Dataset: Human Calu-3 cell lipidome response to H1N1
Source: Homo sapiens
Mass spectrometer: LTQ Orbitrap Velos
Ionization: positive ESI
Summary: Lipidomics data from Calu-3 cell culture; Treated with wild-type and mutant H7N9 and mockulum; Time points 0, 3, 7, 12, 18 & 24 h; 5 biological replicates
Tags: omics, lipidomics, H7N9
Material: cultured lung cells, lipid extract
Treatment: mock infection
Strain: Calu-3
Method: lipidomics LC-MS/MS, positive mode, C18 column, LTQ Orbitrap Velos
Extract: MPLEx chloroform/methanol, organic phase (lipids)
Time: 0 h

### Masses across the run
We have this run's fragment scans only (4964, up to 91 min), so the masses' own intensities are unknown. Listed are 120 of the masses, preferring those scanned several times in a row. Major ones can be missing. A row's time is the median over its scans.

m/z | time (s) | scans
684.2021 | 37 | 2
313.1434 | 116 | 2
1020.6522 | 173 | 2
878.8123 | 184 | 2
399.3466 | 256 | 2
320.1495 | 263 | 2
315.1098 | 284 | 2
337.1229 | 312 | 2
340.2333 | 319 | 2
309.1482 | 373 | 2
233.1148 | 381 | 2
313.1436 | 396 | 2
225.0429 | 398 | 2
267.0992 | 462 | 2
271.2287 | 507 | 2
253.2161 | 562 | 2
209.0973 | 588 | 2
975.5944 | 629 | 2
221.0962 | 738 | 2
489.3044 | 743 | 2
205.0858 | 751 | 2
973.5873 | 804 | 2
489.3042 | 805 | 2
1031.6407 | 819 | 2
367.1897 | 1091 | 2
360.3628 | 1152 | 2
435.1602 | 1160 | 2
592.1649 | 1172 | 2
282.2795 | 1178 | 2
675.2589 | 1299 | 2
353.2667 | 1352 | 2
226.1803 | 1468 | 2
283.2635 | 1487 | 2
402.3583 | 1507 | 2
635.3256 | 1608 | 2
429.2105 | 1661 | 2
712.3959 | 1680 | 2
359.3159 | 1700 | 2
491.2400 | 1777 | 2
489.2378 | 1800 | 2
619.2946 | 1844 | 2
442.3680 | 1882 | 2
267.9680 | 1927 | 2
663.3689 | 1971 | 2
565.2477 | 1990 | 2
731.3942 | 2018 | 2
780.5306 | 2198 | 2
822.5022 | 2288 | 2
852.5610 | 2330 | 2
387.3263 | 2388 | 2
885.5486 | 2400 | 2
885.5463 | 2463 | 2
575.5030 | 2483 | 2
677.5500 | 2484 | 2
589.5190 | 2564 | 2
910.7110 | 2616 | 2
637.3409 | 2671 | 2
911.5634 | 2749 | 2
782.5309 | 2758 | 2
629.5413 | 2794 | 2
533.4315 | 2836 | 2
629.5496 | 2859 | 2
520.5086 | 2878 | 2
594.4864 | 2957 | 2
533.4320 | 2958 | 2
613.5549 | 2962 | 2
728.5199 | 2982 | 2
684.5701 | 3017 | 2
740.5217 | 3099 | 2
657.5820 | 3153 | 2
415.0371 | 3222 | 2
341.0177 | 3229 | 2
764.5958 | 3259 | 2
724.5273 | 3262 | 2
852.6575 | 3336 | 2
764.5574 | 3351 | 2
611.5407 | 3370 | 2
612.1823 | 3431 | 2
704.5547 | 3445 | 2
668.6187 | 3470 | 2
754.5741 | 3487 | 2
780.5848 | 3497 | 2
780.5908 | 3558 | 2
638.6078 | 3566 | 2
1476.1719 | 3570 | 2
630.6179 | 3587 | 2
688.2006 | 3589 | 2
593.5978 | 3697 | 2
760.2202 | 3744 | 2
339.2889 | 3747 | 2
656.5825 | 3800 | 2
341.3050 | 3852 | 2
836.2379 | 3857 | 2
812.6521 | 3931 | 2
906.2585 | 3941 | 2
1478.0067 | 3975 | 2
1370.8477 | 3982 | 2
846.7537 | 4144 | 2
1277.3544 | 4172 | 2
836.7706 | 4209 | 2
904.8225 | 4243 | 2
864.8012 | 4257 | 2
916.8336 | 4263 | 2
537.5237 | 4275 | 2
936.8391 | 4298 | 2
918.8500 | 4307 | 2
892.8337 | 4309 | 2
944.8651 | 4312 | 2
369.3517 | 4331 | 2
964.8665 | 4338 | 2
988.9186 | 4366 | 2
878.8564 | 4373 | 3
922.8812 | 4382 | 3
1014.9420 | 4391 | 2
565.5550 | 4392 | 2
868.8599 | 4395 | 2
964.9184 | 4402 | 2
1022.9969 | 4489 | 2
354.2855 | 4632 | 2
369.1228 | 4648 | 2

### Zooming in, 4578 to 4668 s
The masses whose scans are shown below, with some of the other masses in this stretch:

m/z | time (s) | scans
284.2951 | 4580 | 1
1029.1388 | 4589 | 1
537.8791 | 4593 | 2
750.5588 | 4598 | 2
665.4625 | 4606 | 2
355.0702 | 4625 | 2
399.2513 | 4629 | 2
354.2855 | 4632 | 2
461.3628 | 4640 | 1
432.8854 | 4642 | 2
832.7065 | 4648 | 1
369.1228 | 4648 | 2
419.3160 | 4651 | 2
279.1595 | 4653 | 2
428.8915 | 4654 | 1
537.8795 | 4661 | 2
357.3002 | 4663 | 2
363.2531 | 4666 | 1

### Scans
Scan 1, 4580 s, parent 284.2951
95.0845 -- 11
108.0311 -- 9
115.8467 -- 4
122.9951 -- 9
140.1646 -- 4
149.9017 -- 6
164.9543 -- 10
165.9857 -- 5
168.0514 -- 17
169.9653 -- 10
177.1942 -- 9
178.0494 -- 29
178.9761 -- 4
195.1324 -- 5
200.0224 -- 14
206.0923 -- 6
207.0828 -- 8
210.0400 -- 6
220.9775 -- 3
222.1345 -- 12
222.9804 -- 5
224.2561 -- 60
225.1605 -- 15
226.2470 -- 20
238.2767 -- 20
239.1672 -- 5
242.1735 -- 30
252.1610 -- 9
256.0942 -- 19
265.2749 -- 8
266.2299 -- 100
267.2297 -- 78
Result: Ion formula probably C18H38NO+. Some main peaks are unassigned, so the spectrum may be mixed.

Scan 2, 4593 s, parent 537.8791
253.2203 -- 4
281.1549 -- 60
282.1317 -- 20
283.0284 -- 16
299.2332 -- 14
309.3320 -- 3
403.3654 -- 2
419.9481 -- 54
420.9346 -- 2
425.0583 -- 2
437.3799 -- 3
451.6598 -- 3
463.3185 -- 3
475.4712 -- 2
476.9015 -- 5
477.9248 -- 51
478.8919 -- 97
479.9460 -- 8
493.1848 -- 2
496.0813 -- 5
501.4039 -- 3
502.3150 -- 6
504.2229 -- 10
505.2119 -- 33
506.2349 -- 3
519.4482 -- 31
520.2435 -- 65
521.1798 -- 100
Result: Likely inorganic or metal-containing ion. A better scan would help confirm this.

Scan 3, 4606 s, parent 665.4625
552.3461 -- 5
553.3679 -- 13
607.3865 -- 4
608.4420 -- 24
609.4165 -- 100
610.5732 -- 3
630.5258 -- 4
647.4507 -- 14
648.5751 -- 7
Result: Ion formula probably C42H64O4P+. What was isolated is the M+2 isotope of that ion.

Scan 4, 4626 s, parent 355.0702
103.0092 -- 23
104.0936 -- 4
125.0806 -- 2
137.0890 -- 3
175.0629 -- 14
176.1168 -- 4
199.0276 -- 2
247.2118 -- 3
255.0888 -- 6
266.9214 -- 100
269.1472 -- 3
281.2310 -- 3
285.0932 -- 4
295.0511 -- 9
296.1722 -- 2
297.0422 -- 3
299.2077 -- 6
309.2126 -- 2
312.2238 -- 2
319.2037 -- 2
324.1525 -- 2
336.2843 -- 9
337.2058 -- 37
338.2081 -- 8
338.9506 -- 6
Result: Likely siloxane background ion. A better scan would help confirm this.

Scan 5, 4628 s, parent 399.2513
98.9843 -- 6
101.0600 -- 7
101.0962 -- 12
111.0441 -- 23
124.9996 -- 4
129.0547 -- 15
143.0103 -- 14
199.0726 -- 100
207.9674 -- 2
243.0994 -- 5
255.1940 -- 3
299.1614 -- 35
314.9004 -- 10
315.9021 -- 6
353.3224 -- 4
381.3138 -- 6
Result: Level 3: C18H39O7P | [M+H]+ | Tri(butoxyethyl)phosphate or isomer | CCCCOCCOP(=O)(OCCOCCCC)OCCOCCCC. Belongs to Organic acids and derivatives > Organic phosphoric acids and derivatives.
Fragment ions: 98.9843: H4O4P+; 101.0962: C6H13O+; 124.9996: C2H6O4P+; 143.0103: C2H8O5P+; 199.0726: C6H16O5P+; 243.0994: C8H20O6P+; 299.1614: C12H28O6P+

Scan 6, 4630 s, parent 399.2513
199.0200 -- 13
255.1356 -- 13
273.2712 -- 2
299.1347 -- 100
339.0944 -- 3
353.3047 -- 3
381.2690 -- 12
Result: Ion formula C18H40O7P+; adduct and structure open. A better scan would help confirm this. Some main peaks are unassigned, so the spectrum may be mixed.

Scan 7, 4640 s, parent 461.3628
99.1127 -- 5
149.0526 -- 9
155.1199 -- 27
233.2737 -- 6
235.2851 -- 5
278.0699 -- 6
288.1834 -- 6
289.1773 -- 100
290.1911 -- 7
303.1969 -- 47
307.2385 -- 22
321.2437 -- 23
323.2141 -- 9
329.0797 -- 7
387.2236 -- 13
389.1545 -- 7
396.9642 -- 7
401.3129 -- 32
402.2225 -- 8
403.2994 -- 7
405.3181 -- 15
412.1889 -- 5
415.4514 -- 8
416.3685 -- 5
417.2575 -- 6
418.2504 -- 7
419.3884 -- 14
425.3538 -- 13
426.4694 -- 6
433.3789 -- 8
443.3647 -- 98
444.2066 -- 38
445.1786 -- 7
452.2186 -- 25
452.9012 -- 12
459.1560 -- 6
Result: Ion formula probably C29H49O4+.

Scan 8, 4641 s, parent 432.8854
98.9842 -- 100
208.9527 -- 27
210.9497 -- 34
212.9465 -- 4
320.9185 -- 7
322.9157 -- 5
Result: Likely inorganic or metal-containing ion.

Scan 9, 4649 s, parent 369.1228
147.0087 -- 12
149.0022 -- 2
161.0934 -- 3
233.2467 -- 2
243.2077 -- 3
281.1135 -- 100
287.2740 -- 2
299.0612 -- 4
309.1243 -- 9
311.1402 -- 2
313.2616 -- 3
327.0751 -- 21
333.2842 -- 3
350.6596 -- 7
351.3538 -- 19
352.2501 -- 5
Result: Likely siloxane background ion. A better scan would help confirm this.

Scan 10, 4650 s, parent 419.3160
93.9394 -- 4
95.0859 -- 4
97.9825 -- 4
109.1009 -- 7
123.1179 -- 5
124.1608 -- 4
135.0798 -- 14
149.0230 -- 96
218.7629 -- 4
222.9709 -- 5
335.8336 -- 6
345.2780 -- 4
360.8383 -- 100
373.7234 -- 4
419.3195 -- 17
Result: Ion C26H43O4+, likely [M+H]+ of C26H42O4; structure open.
Fragment ions: 95.0859: C7H11+; 109.1009: C8H13+; 135.0798: C9H11O+; 149.0230: C8H5O3+; 419.3195: C26H43O4+ precursor

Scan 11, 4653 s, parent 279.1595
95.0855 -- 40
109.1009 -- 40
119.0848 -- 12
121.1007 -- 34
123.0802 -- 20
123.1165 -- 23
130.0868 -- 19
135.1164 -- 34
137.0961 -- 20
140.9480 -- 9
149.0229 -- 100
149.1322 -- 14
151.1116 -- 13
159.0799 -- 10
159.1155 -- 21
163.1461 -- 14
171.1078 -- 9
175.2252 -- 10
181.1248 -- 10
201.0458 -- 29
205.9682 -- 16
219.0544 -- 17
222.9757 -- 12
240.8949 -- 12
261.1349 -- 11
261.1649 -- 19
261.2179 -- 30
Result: Tentatively Dibutyl phthalate, CCCCOC(=O)c1ccccc1C(=O)OCCCC or a related isomer (C16H22O4, [M+H]+). Class: Benzene and substituted derivatives.
Fragment ions: 95.0855: C7H11+; 109.1009: C8H13+; 119.0848: C9H11+; 121.1007: C9H13+; 123.0802: C8H11O+; 123.1165: C9H15+; 135.1164: C10H15+; 137.0961: C9H13O+; 149.0229: C8H5O3+; 149.1322: C11H17+; 151.1116: C10H15O+; 159.0799: C11H11O+
Structure candidates for C16H22O4 [M+H]+, most likely first: Dibutyl phthalate, CCCCOC(=O)c1ccccc1C(=O)OCCCC: 9%; Octyl hydrogen phthalate, CCCCCCCCOC(=O)c1ccccc1C(=O)O: 3%; none of these: 88%

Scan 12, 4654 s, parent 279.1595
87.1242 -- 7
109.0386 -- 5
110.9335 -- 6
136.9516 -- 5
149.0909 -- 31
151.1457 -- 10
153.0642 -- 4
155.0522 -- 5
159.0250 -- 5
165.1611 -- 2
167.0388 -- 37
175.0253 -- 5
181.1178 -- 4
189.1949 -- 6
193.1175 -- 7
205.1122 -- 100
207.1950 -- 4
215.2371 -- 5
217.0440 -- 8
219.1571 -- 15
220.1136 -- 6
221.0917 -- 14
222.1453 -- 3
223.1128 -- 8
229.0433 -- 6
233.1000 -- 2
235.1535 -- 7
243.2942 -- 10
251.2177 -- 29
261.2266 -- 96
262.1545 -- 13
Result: Ion formula C16H23O4+; adduct and structure open. A better scan would help confirm this. Some main peaks are unassigned, so the spectrum may be mixed.

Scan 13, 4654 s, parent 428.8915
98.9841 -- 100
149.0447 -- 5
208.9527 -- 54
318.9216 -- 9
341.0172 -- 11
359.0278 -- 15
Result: Likely Tris(1,3-dichloro-2-propyl) phosphate, O=P(OC(CCl)CCl)(OC(CCl)CCl)OC(CCl)CCl or a close isomer (C9H15Cl6O4P, [M+H]+). Class: Organic phosphoric acids and derivatives.
Fragment ions: 208.9527: C3H8Cl2O4P+
Structure candidates for C9H15Cl6O4P [M+H]+, most likely first: Tris(1,3-dichloro-2-propyl) phosphate, O=P(OC(CCl)CCl)(OC(CCl)CCl)OC(CCl)CCl: 40%; none of these: 60%

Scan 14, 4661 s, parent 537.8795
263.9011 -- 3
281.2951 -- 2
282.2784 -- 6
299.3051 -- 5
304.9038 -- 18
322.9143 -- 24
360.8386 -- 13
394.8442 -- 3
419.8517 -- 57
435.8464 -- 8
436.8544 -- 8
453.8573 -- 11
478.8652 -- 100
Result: Likely inorganic or metal-containing ion.

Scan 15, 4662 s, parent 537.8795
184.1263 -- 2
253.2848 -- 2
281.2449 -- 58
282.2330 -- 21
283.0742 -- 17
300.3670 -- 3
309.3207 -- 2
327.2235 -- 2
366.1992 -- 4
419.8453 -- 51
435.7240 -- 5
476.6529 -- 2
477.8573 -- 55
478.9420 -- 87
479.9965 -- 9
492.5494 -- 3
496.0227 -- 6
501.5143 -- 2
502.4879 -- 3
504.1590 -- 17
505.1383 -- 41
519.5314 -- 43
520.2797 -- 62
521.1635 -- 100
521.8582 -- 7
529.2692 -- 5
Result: Likely inorganic or metal-containing ion. A better scan would help confirm this.

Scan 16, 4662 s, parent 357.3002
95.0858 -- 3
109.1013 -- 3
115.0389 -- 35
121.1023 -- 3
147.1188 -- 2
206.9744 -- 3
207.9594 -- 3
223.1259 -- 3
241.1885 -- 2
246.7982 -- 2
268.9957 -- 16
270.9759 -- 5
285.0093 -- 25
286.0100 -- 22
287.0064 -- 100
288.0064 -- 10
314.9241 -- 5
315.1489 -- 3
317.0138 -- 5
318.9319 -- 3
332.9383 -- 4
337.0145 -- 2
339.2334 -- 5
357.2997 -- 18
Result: Ion C21H41O4+, likely [M+H]+ of C21H40O4; structure open.

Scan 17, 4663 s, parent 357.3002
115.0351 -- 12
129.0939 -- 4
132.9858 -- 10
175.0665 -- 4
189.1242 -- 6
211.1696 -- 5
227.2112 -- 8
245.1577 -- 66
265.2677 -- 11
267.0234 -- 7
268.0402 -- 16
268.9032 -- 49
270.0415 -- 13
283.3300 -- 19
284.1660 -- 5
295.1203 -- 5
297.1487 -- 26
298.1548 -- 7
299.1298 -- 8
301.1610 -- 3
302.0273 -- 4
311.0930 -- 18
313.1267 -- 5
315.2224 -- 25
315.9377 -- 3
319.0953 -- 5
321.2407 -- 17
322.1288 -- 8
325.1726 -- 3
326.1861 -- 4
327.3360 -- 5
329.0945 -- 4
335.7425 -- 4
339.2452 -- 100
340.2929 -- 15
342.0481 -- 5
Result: Ion formula probably C21H41O4+. A better scan would help confirm this. Some main peaks are unassigned, so the spectrum may be mixed.

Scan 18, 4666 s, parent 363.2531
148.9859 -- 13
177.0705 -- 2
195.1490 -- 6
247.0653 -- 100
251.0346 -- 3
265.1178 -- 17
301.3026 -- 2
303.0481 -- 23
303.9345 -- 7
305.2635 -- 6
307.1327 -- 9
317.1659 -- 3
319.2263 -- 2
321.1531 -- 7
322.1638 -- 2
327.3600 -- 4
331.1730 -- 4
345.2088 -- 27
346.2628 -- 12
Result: Ion formula probably C22H35O4+. Some main peaks are unassigned, so the spectrum may be mixed.

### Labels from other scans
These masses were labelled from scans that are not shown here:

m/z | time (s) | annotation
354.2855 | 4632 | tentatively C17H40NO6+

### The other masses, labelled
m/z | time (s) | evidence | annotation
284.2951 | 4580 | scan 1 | tentatively C18H38NO+ (the spectrum may be mixed)
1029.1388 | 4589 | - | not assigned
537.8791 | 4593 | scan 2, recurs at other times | probably an inorganic or metal-containing ion (perhaps background, or a peak's tail)
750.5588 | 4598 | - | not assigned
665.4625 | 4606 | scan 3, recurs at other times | perhaps an isotope peak of C42H64O4P+ (perhaps background, or a peak's tail)
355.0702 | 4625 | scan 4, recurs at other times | probably a siloxane background ion (perhaps background, or a peak's tail)
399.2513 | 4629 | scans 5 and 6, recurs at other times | tentatively Tri(butoxyethyl)phosphate or an isomer, C18H39O7P [M+H]+, usually a lab contaminant (perhaps background, or a peak's tail)
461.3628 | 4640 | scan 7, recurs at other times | tentatively C29H49O4+ (perhaps background, or a peak's tail)
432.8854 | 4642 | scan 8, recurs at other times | probably an inorganic or metal-containing ion (perhaps background, or a peak's tail)
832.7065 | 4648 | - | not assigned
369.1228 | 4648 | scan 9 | probably a siloxane background ion
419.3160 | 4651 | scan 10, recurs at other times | probably C26H42O4 [M+H]+ (perhaps background, or a peak's tail)
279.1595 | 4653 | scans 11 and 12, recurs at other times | tentatively Dibutyl phthalate or an isomer, C16H22O4 [M+H]+, usually a lab contaminant (perhaps background, or a peak's tail)
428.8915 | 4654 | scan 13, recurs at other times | likely Tris(1,3-dichloro-2-propyl) phosphate or an isomer, C9H15Cl6O4P [M+H]+, usually a lab contaminant (perhaps background, or a peak's tail)
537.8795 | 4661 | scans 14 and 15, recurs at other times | probably an inorganic or metal-containing ion (perhaps background, or a peak's tail)
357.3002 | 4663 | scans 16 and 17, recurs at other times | probably C21H40O4 [M+H]+ (perhaps background, or a peak's tail)
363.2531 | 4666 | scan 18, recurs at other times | tentatively C22H35O4+ (the spectrum may be mixed) (perhaps background, or a peak's tail)